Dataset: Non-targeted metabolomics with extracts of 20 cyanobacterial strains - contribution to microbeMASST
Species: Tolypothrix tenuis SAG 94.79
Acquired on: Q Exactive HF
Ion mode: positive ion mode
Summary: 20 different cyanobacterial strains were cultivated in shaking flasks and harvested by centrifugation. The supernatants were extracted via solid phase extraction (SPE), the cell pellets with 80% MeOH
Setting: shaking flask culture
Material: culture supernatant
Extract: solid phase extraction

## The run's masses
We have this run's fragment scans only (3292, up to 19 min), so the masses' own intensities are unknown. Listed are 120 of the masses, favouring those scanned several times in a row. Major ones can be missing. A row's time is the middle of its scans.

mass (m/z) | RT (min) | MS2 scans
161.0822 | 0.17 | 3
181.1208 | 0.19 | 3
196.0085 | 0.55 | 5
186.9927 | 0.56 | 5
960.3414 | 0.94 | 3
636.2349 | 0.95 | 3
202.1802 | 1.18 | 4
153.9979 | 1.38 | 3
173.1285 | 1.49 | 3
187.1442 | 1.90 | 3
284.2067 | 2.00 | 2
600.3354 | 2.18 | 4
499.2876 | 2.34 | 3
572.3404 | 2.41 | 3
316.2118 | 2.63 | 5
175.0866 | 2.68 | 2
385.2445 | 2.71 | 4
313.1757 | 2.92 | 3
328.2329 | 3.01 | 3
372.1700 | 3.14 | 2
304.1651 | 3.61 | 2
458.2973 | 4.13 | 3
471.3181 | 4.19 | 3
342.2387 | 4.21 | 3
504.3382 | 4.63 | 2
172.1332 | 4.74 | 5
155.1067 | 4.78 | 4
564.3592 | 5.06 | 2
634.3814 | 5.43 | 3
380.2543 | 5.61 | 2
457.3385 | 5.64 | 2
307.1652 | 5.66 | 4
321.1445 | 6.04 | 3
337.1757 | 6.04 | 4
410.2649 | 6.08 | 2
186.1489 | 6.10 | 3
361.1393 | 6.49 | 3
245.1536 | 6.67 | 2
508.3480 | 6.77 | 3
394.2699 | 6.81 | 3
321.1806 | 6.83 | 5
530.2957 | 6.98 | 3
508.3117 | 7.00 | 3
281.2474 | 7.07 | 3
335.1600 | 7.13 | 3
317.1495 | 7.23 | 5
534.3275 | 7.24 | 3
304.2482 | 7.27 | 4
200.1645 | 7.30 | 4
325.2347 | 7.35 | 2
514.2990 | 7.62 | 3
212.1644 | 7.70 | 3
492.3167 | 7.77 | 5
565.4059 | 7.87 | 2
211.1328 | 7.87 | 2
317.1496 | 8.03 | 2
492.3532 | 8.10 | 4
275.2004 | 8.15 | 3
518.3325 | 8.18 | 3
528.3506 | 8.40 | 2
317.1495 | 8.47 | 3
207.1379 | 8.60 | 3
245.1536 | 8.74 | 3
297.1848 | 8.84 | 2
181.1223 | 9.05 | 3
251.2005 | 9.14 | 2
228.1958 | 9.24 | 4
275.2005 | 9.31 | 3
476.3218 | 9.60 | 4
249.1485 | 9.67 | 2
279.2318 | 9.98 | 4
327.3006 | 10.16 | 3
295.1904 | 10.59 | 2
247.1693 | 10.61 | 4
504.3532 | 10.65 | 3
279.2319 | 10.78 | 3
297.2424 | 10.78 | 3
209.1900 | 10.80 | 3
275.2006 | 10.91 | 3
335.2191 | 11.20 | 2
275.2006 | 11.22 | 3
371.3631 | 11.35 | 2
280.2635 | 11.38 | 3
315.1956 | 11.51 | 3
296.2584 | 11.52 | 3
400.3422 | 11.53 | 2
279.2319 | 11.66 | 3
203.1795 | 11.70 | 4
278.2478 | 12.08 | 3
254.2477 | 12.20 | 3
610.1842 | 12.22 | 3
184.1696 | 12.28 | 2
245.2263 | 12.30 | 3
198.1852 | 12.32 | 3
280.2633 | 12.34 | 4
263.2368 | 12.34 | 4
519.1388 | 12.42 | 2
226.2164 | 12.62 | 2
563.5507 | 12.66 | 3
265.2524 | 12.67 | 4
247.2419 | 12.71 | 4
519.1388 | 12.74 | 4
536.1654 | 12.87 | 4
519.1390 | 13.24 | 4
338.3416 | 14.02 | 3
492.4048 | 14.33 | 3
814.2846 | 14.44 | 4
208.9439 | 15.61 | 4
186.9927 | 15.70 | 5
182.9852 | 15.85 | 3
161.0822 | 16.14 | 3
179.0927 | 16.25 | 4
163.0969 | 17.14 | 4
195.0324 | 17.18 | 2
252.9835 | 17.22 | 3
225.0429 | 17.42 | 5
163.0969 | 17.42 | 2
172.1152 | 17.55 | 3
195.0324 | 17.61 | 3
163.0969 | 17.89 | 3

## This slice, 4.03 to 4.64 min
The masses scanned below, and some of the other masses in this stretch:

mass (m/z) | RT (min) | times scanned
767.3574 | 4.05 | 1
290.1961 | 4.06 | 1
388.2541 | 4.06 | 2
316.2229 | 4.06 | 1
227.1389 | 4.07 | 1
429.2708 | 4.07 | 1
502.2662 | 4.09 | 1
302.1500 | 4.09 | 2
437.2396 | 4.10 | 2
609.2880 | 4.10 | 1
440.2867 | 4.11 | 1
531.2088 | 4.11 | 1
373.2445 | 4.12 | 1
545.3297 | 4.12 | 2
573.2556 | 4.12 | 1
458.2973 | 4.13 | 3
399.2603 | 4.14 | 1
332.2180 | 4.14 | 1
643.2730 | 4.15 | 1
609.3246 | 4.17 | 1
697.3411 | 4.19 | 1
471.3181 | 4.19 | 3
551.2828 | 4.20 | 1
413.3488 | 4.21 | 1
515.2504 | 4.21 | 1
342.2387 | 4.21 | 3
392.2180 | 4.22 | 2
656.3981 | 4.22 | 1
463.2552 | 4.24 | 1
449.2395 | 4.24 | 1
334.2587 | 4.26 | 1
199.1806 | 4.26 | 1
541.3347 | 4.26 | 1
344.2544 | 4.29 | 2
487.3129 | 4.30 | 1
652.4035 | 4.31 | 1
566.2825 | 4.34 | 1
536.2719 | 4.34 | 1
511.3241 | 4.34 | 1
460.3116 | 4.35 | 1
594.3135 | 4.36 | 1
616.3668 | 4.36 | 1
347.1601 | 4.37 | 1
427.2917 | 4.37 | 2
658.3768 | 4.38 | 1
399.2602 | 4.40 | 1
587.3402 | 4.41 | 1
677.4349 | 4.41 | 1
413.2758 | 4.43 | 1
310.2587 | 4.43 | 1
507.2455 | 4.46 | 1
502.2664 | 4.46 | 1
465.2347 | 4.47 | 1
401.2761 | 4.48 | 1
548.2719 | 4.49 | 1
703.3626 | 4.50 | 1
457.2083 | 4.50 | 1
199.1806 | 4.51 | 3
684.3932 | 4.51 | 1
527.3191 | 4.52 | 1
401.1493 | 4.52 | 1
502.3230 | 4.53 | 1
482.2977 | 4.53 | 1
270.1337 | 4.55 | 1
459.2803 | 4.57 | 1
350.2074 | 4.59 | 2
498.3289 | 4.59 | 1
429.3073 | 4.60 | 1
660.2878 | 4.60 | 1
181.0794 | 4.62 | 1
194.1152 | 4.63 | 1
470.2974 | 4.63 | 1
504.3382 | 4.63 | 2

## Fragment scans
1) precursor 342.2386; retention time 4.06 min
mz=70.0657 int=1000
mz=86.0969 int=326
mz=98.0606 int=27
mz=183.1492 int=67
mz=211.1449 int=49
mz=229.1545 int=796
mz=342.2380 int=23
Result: Neutral formula C17H31N3O4 ([M+H]+); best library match diprotin A, SMILES CCC(C)C(N)C(=O)N1CCCC1C(=O)NC(C(=O)O)C(C)CC. A positional isomer or stereoisomer could give the same spectrum. Class: Organic acids and derivatives / Carboxylic acids and derivatives.
Peak formulas, by exact mass:
m/z 342.2380 precursor
m/z 229.1545 C11H21N2O3+
m/z 211.1449 C11H19N2O2+
m/z 183.1492 C10H19N2O+
m/z 98.0606 C5H8NO+
m/z 86.0969 C5H12N+
m/z 70.0657 C4H8N+

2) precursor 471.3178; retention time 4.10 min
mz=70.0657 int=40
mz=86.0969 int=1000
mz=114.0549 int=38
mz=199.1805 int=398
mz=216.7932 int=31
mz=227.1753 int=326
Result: Tentative formulas, best first: C23H43N4O6+, score 0.64. The first would be C23H42N4O6 as [M+H]+. If C23H43N4O6+: fragments: 227.1753 C12H23N2O2+, 199.1805 C11H23N2O+, 86.0969 C5H12N+.

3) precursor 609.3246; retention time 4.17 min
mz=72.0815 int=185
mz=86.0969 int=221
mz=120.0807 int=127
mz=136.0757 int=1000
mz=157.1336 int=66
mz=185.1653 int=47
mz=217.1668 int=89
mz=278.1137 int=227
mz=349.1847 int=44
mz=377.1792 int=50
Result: Tentative formulas, best first: C28H45N6O9+, score 0.13. By mass alone: 157.1336 C8H17N2O+, 136.0757 C8H10NO+, 120.0807 C8H10N+, 86.0969 C5H12N+. Often a marker: 136.0757 (tyrosine immonium), 86.0969 (leucine or isoleucine immonium); isomers are possible.

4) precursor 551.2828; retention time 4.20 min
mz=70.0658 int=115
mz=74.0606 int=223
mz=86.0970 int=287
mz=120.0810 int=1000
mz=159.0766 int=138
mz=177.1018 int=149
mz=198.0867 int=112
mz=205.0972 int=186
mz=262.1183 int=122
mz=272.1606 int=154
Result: Likely formula C25H38N6O8 ([M+H]+, ion C25H39N6O8+). Likely class: Polypeptides.
Possible structures for C25H38N6O8 [M+H]+ (probability):
CC(C)CC(NC(=O)C(NC(=O)CNC(=O)CNC(=O)CNC(=O)C(N)Cc1ccccc1)C(C)O)C(=O)O (in silico) (15%)
something else (85%)
Peak formulas, by exact mass:
m/z 272.1606 C12H22N3O4+
m/z 262.1183 C13H16N3O3+
m/z 205.0972 C11H13N2O2+
m/z 198.0867 C6H10N6O2+•
m/z 177.1018 C10H13N2O+
m/z 159.0766 C6H11N2O3+
m/z 120.0810 C8H10N+
m/z 86.0970 C5H12N+
m/z 74.0606 C3H8NO+
m/z 70.0658 C4H8N+

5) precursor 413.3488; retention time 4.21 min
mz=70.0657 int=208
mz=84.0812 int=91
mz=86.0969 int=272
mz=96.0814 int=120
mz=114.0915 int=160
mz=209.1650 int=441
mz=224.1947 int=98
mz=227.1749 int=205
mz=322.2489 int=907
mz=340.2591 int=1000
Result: By mass alone: 114.0915 C6H12NO+, 96.0814 C6H10N+, 86.0969 C5H12N+, 84.0812 C5H10N+, 70.0657 C4H8N+. Often a marker: 86.0969 (leucine or isoleucine immonium), 70.0657 (proline immonium); isomers are possible.

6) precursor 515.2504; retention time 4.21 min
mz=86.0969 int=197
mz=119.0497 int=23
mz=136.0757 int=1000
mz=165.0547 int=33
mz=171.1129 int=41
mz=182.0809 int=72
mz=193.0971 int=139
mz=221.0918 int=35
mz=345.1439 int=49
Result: Likely formula C26H34N4O7 ([M+H]+, ion C26H35N4O7+). Likely class: Polypeptides.
Possible structures for C26H34N4O7 [M+H]+ (probability):
CC(C)CC(NC(=O)C(N)Cc1ccc(O)cc1)C(=O)NCC(=O)NC(Cc1ccc(O)cc1)C(=O)O (in silico) (20%)
something else (80%)
Peak formulas, by exact mass:
m/z 193.0971 C10H13N2O2+
m/z 182.0809 C9H12NO3+
m/z 171.1129 C8H15N2O2+
m/z 136.0757 C8H10NO+
m/z 86.0969 C5H12N+

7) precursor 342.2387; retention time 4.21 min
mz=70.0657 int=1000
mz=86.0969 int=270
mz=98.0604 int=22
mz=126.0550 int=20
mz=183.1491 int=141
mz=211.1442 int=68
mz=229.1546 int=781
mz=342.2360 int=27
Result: Neutral formula C17H31N3O4 ([M+H]+); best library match diprotin A, SMILES CCC(C)C(N)C(=O)N1CCCC1C(=O)NC(C(=O)O)C(C)CC. No standard was run, so an isomer is possible.
Peak formulas, by exact mass:
m/z 342.2360 precursor
m/z 229.1546 C11H21N2O3+
m/z 211.1442 C11H19N2O2+
m/z 183.1491 C10H19N2O+
m/z 126.0550 C6H8NO2+
m/z 98.0604 C5H8NO+
m/z 86.0969 C5H12N+
m/z 70.0657 C4H8N+

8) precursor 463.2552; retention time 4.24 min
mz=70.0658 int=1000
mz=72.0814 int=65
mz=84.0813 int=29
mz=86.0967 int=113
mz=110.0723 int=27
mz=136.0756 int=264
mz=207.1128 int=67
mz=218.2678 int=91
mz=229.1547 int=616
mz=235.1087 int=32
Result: Composition C23H35N4O6+; not identified further.
Peak formulas, by exact mass:
m/z 229.1547 C11H21N2O3+
m/z 207.1128 C11H15N2O2+
m/z 136.0756 C8H10NO+
m/z 86.0967 C5H12N+
m/z 72.0814 C4H10N+
m/z 70.0658 C4H8N+

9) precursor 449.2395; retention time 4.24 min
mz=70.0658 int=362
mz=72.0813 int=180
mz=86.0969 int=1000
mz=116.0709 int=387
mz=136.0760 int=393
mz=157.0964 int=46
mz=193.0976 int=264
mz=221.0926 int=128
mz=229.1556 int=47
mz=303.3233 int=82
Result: Likely formula C22H32N4O6 ([M+H]+, ion C22H33N4O6+).
Peak formulas, by exact mass:
m/z 229.1556 C11H21N2O3+
m/z 221.0926 C11H13N2O3+
m/z 193.0976 C10H13N2O2+
m/z 136.0760 C8H10NO+
m/z 116.0709 C5H10NO2+
m/z 86.0969 C5H12N+
m/z 72.0813 C4H10N+
m/z 70.0658 C4H8N+

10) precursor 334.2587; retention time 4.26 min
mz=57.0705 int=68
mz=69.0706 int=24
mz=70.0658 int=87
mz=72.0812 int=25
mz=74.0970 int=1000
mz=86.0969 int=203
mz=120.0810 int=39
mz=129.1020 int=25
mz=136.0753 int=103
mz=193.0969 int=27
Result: Tentative formulas, best first: C17H36NO5+, score 0.85. By mass alone: 86.0969 C5H12N+, 74.0970 C4H12N+, 57.0705 C4H9+. Often a marker: 86.0969 (leucine or isoleucine immonium); isomers are possible.

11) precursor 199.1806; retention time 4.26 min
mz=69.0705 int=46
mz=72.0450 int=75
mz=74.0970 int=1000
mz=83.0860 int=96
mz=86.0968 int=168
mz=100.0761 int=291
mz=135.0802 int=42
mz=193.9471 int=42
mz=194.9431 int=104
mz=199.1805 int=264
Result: Likely formula C11H22N2O ([M+H]+, ion C11H23N2O+). Likely class: Organic carbonic acids and derivatives.
Possible structures for C11H22N2O [M+H]+ (probability):
3-cyclohexyl-1,1-diethylurea, CCN(CC)C(=O)NC1CCCCC1 (20%)
something else (80%)
Peak formulas, by exact mass:
m/z 199.1805 precursor
m/z 100.0761 C5H10NO+ (loss of C6H13N)
m/z 86.0968 C5H12N+
m/z 83.0860 C6H11+
m/z 74.0970 C4H12N+
m/z 72.0450 C3H6NO+
m/z 69.0705 C5H9+

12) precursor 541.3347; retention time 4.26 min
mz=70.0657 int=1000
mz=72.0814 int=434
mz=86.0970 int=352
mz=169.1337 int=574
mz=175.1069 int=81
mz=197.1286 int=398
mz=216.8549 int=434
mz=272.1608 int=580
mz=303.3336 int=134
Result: Tentative composition C25H45N6O7+. Another ion of the same compound would help confirm this.
Peak formulas, by exact mass:
m/z 272.1608 C12H22N3O4+
m/z 197.1286 C10H17N2O2+
m/z 169.1337 C9H17N2O+
m/z 86.0970 C5H12N+
m/z 72.0814 C4H10N+
m/z 70.0657 C4H8N+

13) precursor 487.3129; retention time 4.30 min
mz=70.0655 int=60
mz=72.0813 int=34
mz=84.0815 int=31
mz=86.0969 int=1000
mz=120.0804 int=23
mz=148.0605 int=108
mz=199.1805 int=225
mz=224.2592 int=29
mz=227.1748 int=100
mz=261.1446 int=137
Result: Composition C23H43N4O7+; not identified further.
Peak formulas, by exact mass:
m/z 261.1446 C11H21N2O5+
m/z 199.1805 C11H23N2O+
m/z 148.0605 C5H10NO4+
m/z 86.0969 C5H12N+
m/z 70.0655 C4H8N+

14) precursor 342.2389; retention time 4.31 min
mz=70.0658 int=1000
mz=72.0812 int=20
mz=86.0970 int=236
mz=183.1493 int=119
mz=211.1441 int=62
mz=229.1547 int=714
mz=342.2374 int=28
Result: [M+H]+, C17H31N3O4, CCC(C)C(N)C(=O)N1CCCC1C(=O)NC(C(=O)O)C(C)CC, diprotin A [level 2] Isomers are not excluded.
Peak formulas, by exact mass:
m/z 342.2374 precursor
m/z 229.1547 C11H21N2O3+
m/z 211.1441 C11H19N2O2+
m/z 183.1493 C10H19N2O+
m/z 86.0970 C5H12N+
m/z 70.0658 C4H8N+

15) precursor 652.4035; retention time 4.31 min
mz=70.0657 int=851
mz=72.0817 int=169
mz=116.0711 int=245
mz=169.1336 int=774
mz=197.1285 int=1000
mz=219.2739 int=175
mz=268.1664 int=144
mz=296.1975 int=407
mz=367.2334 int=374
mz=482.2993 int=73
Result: By mass alone: 169.1336 C9H17N2O+, 116.0711 C5H10NO2+, 70.0657 C4H8N+. Often a marker: 70.0657 (proline immonium); isomers are possible.

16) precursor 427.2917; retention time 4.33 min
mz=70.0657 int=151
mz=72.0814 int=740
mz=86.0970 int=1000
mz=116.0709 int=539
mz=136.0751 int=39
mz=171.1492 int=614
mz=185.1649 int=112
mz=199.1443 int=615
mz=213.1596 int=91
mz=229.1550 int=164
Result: Likely formula C21H38N4O5 ([M+H]+, ion C21H39N4O5+).
Possible structures for C21H38N4O5 [M+H]+ (probability):
CC(C)CC(N)C(=O)NC(C(=O)NC(C(=O)N1CCCC1C(=O)O)C(C)C)C(C)C (in silico) (5%)
CCC(C)C(N)C(=O)NC(C(=O)NC(C(=O)N1CCCC1C(=O)O)C(C)C)C(C)C (in silico) (5%)
something else (90%)
Peak formulas, by exact mass:
m/z 229.1550 C11H21N2O3+
m/z 213.1596 C11H21N2O2+
m/z 199.1443 C10H19N2O2+
m/z 185.1649 C10H21N2O+
m/z 171.1492 C9H19N2O+
m/z 116.0709 C5H10NO2+
m/z 86.0970 C5H12N+
m/z 72.0814 C4H10N+
m/z 70.0657 C4H8N+

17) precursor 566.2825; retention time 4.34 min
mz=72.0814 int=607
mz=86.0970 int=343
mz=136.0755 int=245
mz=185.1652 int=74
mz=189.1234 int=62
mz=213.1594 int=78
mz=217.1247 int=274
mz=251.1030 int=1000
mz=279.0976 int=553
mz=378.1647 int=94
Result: Likely formula C26H39N5O9 ([M+H]+, ion C26H40N5O9+). Likely class: Polypeptides.
Peak formulas, by exact mass:
m/z 279.0976 C13H15N2O5+
m/z 251.1030 C12H15N2O4+
m/z 213.1594 C11H21N2O2+
m/z 189.1234 C8H17N2O3+
m/z 185.1652 C10H21N2O+
m/z 136.0755 C8H10NO+
m/z 86.0970 C5H12N+
m/z 72.0814 C4H10N+

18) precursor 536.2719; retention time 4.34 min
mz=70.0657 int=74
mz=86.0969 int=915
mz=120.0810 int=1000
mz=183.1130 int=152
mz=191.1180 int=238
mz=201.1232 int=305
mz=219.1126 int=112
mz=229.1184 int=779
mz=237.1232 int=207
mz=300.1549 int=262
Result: Tentative composition C25H38N5O8+.
Peak formulas, by exact mass:
m/z 237.1232 C12H17N2O3+
m/z 229.1184 C10H17N2O4+
m/z 219.1126 C12H15N2O2+
m/z 201.1232 C9H17N2O3+
m/z 191.1180 C11H15N2O+
m/z 183.1130 C9H15N2O2+
m/z 120.0810 C8H10N+
m/z 86.0969 C5H12N+
m/z 70.0657 C4H8N+

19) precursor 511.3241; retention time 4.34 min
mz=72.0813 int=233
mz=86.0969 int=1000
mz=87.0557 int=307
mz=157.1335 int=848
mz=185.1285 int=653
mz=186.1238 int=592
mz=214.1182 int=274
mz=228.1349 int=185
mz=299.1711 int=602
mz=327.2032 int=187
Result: By mass alone: 157.1335 C8H17N2O+, 87.0557 C3H7N2O+, 86.0969 C5H12N+, 72.0813 C4H10N+. Often a marker: 86.0969 (leucine or isoleucine immonium); isomers are possible.

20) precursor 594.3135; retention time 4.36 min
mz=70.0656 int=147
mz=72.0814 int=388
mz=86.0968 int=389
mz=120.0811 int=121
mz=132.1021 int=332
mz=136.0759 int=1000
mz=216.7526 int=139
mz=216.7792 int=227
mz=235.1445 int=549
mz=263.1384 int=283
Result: Tentative composition C28H44N5O9+.
Possible structures for C28H43N5O9 [M+H]+ (probability):
CCC(C)C(NC(=O)C(C)NC(=O)C(CCC(=O)O)NC(=O)C(NC(=O)C(N)Cc1ccc(O)cc1)C(C)C)C(=O)O (in silico) (8%)
CC(C)CC(N)C(=O)NC(C(=O)NC(CCC(=O)O)C(=O)NC(C)C(=O)NC(Cc1ccc(O)cc1)C(=O)O)C(C)C (5%)
something else (87%)
Peak formulas, by exact mass:
m/z 263.1384 C12H17N5O2+•
m/z 235.1445 C13H19N2O2+
m/z 136.0759 C8H10NO+
m/z 132.1021 C6H14NO2+
m/z 120.0811 C8H10N+
m/z 86.0968 C5H12N+
m/z 72.0814 C4H10N+
m/z 70.0656 C4H8N+

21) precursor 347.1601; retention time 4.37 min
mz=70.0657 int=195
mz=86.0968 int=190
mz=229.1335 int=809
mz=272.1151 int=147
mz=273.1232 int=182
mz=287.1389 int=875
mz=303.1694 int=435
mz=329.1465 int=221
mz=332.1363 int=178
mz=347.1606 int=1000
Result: Likely formula C18H22N2O5 ([M+H]+, ion C18H23N2O5+).
Peak formulas, by exact mass:
m/z 347.1606 precursor
m/z 287.1389 C16H19N2O3+ (loss of C2H4O2)
m/z 273.1232 C15H17N2O3+ (loss of C3H6O2)
m/z 229.1335 C14H17N2O+
m/z 86.0968 C5H12N+
m/z 70.0657 C4H8N+

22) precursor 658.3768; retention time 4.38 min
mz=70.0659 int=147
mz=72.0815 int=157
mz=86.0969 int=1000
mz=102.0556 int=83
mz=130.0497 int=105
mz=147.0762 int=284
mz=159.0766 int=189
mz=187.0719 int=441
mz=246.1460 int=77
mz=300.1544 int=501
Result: By mass alone: 159.0766 C6H11N2O3+, 102.0556 C4H8NO2+, 86.0969 C5H12N+. Often a marker: 86.0969 (leucine or isoleucine immonium); isomers are possible.

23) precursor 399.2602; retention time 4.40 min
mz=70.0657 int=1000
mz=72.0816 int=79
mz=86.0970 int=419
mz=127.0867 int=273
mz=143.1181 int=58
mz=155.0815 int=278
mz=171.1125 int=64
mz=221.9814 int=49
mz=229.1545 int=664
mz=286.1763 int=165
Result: Likely formula C19H34N4O5 ([M+H]+, ion C19H35N4O5+). Likely class: Polypeptides.
Possible structures for C19H34N4O5 [M+H]+ (probability):
CC(C)CC(N)C(=O)NCC(=O)N1CCCC1C(=O)NC(CC(C)C)C(=O)O (in silico) (4%)
CCC(C)C(NC(=O)C1CCCN1C(=O)CNC(=O)C(N)CC(C)C)C(=O)O (in silico) (3%)
CCC(C)C(N)C(=O)NCC(=O)N1CCCC1C(=O)NC(CC(C)C)C(=O)O (in silico) (3%)
something else (90%)
Peak formulas, by exact mass:
m/z 286.1763 C13H24N3O4+
m/z 229.1545 C11H21N2O3+
m/z 171.1125 C8H15N2O2+
m/z 155.0815 C7H11N2O2+
m/z 143.1181 C7H15N2O+
m/z 127.0867 C6H11N2O+
m/z 86.0970 C5H12N+
m/z 72.0816 C4H10N+
m/z 70.0657 C4H8N+

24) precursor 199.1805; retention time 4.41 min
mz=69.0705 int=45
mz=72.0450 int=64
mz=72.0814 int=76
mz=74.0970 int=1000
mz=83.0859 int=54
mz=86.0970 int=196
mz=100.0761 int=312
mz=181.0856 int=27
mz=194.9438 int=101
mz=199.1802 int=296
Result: Composition C11H23N2O+; not identified further. Likely class: Organic carbonic acids and derivatives.
Peak formulas, by exact mass:
m/z 199.1802 precursor
m/z 100.0761 C5H10NO+ (loss of C6H13N)
m/z 86.0970 C5H12N+
m/z 83.0859 C6H11+
m/z 74.0970 C4H12N+
m/z 72.0814 C4H10N+
m/z 72.0450 C3H6NO+
m/z 69.0705 C5H9+

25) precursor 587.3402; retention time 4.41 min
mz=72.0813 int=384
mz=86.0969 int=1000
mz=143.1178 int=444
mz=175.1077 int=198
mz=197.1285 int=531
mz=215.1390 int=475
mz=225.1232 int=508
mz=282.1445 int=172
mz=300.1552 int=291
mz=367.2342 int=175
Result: Tentative composition C26H47N6O9+.
Peak formulas, by exact mass:
m/z 300.1552 C13H22N3O5+
m/z 225.1232 C11H17N2O3+
m/z 215.1390 C10H19N2O3+
m/z 197.1285 C10H17N2O2+
m/z 175.1077 C7H15N2O3+
m/z 143.1178 C7H15N2O+
m/z 86.0969 C5H12N+
m/z 72.0813 C4H10N+

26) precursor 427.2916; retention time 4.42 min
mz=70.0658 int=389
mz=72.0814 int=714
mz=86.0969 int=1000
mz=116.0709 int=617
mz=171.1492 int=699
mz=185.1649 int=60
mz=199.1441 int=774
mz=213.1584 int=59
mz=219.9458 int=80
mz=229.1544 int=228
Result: Likely formula C21H38N4O5 ([M+H]+, ion C21H39N4O5+).
Possible structures for C21H38N4O5 [M+H]+ (probability):
CC(C)CC(N)C(=O)NC(C(=O)NC(C(=O)N1CCCC1C(=O)O)C(C)C)C(C)C (in silico) (5%)
CCC(C)C(N)C(=O)NC(C(=O)NC(C(=O)N1CCCC1C(=O)O)C(C)C)C(C)C (in silico) (5%)
something else (90%)
Peak formulas, by exact mass:
m/z 229.1544 C11H21N2O3+
m/z 199.1441 C10H19N2O2+
m/z 185.1649 C10H21N2O+
m/z 171.1492 C9H19N2O+
m/z 116.0709 C5H10NO2+
m/z 86.0969 C5H12N+
m/z 72.0814 C4H10N+
m/z 70.0658 C4H8N+

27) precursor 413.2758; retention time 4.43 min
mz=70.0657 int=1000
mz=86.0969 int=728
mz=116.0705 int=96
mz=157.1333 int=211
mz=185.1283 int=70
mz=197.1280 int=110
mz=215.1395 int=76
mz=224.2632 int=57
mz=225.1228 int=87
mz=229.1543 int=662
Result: Likely formula C20H36N4O5 ([M+H]+, ion C20H37N4O5+).
Peak formulas, by exact mass:
m/z 229.1543 C11H21N2O3+
m/z 215.1395 C10H19N2O3+
m/z 197.1280 C10H17N2O2+
m/z 185.1283 C9H17N2O2+
m/z 157.1333 C8H17N2O+
m/z 116.0705 C5H10NO2+
m/z 86.0969 C5H12N+
m/z 70.0657 C4H8N+

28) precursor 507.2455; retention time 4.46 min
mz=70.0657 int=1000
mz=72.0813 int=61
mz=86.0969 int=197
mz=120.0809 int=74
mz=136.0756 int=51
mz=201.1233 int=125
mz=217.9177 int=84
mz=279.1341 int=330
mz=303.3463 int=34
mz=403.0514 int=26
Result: Likely formula C24H34N4O8 ([M+H]+, ion C24H35N4O8+).
Peak formulas, by exact mass:
m/z 279.1341 C14H19N2O4+
m/z 201.1233 C9H17N2O3+
m/z 136.0756 C8H10NO+
m/z 120.0809 C8H10N+
m/z 86.0969 C5H12N+
m/z 72.0813 C4H10N+
m/z 70.0657 C4H8N+

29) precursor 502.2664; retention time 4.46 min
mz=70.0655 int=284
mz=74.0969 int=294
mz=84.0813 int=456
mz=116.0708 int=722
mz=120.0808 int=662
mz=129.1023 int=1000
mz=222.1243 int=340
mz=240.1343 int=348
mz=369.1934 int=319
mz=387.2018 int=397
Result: Likely formula C25H35N5O6 ([M+H]+, ion C25H36N5O6+).
Possible structures for C25H35N5O6 [M+H]+ (probability):
NCCCCC(NC(=O)C1CCC(=O)N1)C(=O)NC(Cc1ccccc1)C(=O)N1CCCC1C(=O)O (in silico) (20%)
something else (80%)
Peak formulas, by exact mass:
m/z 369.1934 C20H25N4O3+
m/z 240.1343 C11H18N3O3+
m/z 222.1243 C11H16N3O2+
m/z 129.1023 C6H13N2O+
m/z 120.0808 C8H10N+
m/z 116.0708 C5H10NO2+
m/z 84.0813 C5H10N+
m/z 74.0969 C4H12N+
m/z 70.0655 C4H8N+

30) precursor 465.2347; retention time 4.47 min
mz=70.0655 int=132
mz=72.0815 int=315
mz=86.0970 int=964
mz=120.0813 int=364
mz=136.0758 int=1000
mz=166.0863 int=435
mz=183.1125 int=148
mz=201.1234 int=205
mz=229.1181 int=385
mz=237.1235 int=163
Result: Likely formula C22H32N4O7 ([M+H]+, ion C22H33N4O7+).
Possible structures for C22H32N4O7 [M+H]+ (probability):
CC(C)CC(N)C(=O)NC(CC(=O)O)C(=O)NC(C)C(=O)NC(Cc1ccccc1)C(=O)O (in silico) (15%)
something else (85%)
Peak formulas, by exact mass:
m/z 237.1235 C12H17N2O3+
m/z 229.1181 C10H17N2O4+
m/z 201.1234 C9H17N2O3+
m/z 183.1125 C9H15N2O2+
m/z 166.0863 C9H12NO2+
m/z 136.0758 C8H10NO+
m/z 120.0813 C8H10N+
m/z 86.0970 C5H12N+
m/z 72.0815 C4H10N+
m/z 70.0655 C4H8N+

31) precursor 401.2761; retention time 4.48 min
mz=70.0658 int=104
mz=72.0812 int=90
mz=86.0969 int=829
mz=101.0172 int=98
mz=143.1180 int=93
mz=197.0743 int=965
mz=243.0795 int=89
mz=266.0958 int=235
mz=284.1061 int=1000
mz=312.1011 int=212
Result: Composition C19H37N4O5+; not identified further. A better scan would help confirm this. Some main peaks are unassigned, so the spectrum may be mixed.

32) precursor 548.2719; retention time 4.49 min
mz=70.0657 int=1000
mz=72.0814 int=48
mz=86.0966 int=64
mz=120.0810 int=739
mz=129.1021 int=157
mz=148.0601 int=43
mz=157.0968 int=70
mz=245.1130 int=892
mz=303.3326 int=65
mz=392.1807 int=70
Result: Tentative composition C26H38N5O8+. Another ion of the same compound would help confirm this.
Peak formulas, by exact mass:
m/z 245.1130 C10H17N2O5+
m/z 157.0968 C7H13N2O2+
m/z 148.0601 C5H10NO4+
m/z 129.1021 C6H13N2O+
m/z 120.0810 C8H10N+
m/z 86.0966 C5H12N+
m/z 72.0814 C4H10N+
m/z 70.0657 C4H8N+

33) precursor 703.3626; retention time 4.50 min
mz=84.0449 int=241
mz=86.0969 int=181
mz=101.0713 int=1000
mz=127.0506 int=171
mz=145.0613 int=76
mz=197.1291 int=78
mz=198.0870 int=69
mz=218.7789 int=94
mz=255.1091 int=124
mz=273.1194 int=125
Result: By mass alone: 145.0613 C5H9N2O3+, 127.0506 C5H7N2O2+, 101.0713 C4H9N2O+, 86.0969 C5H12N+, 84.0449 C4H6NO+. Often a marker: 86.0969 (leucine or isoleucine immonium), 84.0449 (glutamate or glutamine fragment); isomers are possible.

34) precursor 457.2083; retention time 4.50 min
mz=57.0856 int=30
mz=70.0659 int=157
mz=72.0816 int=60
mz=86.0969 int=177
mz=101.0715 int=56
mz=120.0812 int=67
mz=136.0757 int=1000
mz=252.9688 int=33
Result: Tentative formulas, best first: C23H29N4O6+, score 0.37. By mass alone: 136.0757 C8H10NO+, 120.0812 C8H10N+, 101.0715 C4H9N2O+, 86.0969 C5H12N+. Often a marker: 136.0757 (tyrosine immonium), 86.0969 (leucine or isoleucine immonium); isomers are possible.

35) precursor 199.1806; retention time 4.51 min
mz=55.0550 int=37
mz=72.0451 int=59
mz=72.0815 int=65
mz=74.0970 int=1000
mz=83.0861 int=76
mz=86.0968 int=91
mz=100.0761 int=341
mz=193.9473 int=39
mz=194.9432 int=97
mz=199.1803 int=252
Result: Likely formula C11H22N2O ([M+H]+, ion C11H23N2O+). Likely class: Organic carbonic acids and derivatives.
Possible structures for C11H22N2O [M+H]+ (probability):
3-cyclohexyl-1,1-diethylurea, CCN(CC)C(=O)NC1CCCCC1 (20%)
something else (80%)
Peak formulas, by exact mass:
m/z 199.1803 precursor
m/z 100.0761 C5H10NO+ (loss of C6H13N)
m/z 86.0968 C5H12N+
m/z 83.0861 C6H11+
m/z 74.0970 C4H12N+
m/z 72.0815 C4H10N+
m/z 72.0451 C3H6NO+

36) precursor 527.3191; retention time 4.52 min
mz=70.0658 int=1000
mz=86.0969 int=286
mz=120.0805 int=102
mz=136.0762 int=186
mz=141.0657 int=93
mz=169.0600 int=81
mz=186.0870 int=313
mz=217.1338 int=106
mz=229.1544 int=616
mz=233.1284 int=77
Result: By mass alone: 136.0762 C8H10NO+, 86.0969 C5H12N+. Often a marker: 136.0762 (tyrosine immonium), 86.0969 (leucine or isoleucine immonium); isomers are possible.

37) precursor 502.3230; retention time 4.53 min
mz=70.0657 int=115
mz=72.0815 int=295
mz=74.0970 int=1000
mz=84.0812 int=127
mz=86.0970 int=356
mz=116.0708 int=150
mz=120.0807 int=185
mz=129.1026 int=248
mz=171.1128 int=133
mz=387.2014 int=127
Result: Tentative composition C23H44N5O7+. Another ion of the same compound would help confirm this.
Peak formulas, by exact mass:
m/z 387.2014 C17H29N3O7+•
m/z 171.1128 C8H15N2O2+
m/z 129.1026 C6H13N2O+
m/z 120.0807 C8H10N+
m/z 116.0708 C5H10NO2+
m/z 86.0970 C5H12N+
m/z 84.0812 C5H10N+
m/z 74.0970 C4H12N+
m/z 72.0815 C4H10N+
m/z 70.0657 C4H8N+

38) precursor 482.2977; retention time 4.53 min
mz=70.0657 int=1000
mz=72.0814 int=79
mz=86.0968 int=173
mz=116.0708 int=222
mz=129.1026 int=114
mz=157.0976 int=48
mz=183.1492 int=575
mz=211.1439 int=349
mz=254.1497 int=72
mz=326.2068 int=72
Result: Likely formula C23H39N5O6 ([M+H]+, ion C23H40N5O6+). Likely class: Polypeptides.
Peak formulas, by exact mass:
m/z 254.1497 C12H20N3O3+
m/z 211.1439 C11H19N2O2+
m/z 183.1492 C10H19N2O+
m/z 157.0976 C7H13N2O2+
m/z 129.1026 C6H13N2O+
m/z 116.0708 C5H10NO2+
m/z 86.0968 C5H12N+
m/z 72.0814 C4H10N+
m/z 70.0657 C4H8N+

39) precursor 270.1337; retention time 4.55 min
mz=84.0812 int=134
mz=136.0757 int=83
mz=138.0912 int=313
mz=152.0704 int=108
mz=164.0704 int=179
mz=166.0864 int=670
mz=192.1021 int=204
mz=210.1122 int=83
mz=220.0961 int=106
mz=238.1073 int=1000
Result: Likely formula C13H19NO5 ([M+H]+, ion C13H20NO5+).
Peak formulas, by exact mass:
m/z 238.1073 C12H16NO4+ (loss of CH4O)
m/z 210.1122 C11H16NO3+ (loss of C2H4O2)
m/z 192.1021 C11H14NO2+ (loss of C2H6O3)
m/z 166.0864 C9H12NO2+
m/z 164.0704 C9H10NO2+
m/z 152.0704 C8H10NO2+
m/z 138.0912 C8H12NO+
m/z 136.0757 C8H10NO+
m/z 84.0812 C5H10N+

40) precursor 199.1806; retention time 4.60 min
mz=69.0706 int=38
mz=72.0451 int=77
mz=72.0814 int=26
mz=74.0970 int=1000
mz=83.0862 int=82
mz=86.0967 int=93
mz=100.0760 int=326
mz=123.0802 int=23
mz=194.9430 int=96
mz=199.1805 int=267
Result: Likely formula C11H22N2O ([M+H]+, ion C11H23N2O+). Likely class: Organic carbonic acids and derivatives.
Possible structures for C11H22N2O [M+H]+ (probability):
3-cyclohexyl-1,1-diethylurea, CCN(CC)C(=O)NC1CCCCC1 (20%)
something else (80%)
Peak formulas, by exact mass:
m/z 199.1805 precursor
m/z 100.0760 C5H10NO+ (loss of C6H13N)
m/z 86.0967 C5H12N+
m/z 83.0862 C6H11+
m/z 74.0970 C4H12N+
m/z 72.0451 C3H6NO+

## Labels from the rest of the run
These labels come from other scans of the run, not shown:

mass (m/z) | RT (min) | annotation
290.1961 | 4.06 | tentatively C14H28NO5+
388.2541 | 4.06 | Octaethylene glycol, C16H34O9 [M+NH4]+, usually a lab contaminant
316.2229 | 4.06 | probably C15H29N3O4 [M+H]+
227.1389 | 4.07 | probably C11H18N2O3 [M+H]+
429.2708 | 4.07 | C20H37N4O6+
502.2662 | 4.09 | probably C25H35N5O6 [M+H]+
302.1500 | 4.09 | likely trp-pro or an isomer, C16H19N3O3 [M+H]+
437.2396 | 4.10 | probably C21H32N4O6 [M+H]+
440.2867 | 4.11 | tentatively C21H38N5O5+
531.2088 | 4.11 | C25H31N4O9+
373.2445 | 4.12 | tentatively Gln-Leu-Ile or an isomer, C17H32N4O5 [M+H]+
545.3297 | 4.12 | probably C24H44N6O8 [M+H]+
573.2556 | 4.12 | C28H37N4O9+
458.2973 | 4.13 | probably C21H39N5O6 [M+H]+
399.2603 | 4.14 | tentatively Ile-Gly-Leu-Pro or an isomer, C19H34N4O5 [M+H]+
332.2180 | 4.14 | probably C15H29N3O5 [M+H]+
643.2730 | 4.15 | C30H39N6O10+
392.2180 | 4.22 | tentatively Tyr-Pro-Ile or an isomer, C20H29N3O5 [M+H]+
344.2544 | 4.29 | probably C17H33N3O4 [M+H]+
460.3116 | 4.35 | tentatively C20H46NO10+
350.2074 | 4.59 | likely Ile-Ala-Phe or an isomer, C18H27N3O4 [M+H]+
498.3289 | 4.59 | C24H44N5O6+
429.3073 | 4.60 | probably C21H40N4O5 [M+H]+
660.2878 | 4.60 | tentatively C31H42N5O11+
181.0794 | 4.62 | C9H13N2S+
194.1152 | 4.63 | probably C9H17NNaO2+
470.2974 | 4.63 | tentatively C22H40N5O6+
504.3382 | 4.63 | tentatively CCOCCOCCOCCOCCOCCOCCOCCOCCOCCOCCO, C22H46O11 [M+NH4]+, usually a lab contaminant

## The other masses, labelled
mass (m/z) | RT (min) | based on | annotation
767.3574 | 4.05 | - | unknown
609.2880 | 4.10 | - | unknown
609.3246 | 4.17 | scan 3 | unknown
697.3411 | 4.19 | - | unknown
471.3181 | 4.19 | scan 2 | unknown
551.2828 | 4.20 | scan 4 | probably C25H38N6O8 [M+H]+
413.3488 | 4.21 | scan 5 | unknown
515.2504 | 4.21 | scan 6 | probably C26H34N4O7 [M+H]+
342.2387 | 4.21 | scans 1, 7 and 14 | putatively diprotin A or an isomer, C17H31N3O4 [M+H]+
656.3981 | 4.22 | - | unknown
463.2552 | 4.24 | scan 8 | C23H35N4O6+
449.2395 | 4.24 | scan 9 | probably C22H32N4O6 [M+H]+
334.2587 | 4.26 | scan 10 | unknown
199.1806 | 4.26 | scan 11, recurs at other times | probably C11H22N2O [M+H]+ (perhaps background, or a peak's tail)
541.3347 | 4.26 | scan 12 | tentatively C25H45N6O7+
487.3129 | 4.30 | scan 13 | C23H43N4O7+
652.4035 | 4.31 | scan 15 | unknown
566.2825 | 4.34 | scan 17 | probably C26H39N5O9 [M+H]+
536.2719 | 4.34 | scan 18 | tentatively C25H38N5O8+
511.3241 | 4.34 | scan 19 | unknown
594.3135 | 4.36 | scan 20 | tentatively C28H44N5O9+
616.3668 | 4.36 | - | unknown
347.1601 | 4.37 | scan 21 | probably C18H22N2O5 [M+H]+
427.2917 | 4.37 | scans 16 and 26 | probably C21H38N4O5 [M+H]+
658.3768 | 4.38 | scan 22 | unknown
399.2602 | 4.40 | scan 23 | probably C19H34N4O5 [M+H]+
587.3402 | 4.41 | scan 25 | tentatively C26H47N6O9+
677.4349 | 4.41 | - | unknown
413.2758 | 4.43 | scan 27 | probably C20H36N4O5 [M+H]+
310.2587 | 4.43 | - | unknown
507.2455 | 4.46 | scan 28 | probably C24H34N4O8 [M+H]+
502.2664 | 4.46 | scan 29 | probably C25H35N5O6 [M+H]+
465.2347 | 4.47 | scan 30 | probably C22H32N4O7 [M+H]+
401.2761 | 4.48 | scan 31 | probably C19H37N4O5+ (the spectrum may be mixed)
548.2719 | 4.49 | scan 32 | tentatively C26H38N5O8+
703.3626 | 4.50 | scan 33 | unknown
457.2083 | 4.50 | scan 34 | unknown
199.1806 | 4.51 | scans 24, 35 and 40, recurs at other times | probably C11H22N2O [M+H]+ (perhaps background, or a peak's tail)
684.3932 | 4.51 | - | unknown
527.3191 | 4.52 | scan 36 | unknown
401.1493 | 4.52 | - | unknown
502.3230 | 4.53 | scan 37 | tentatively C23H44N5O7+
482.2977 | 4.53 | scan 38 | probably C23H39N5O6 [M+H]+
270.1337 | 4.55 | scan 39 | probably C13H19NO5 [M+H]+
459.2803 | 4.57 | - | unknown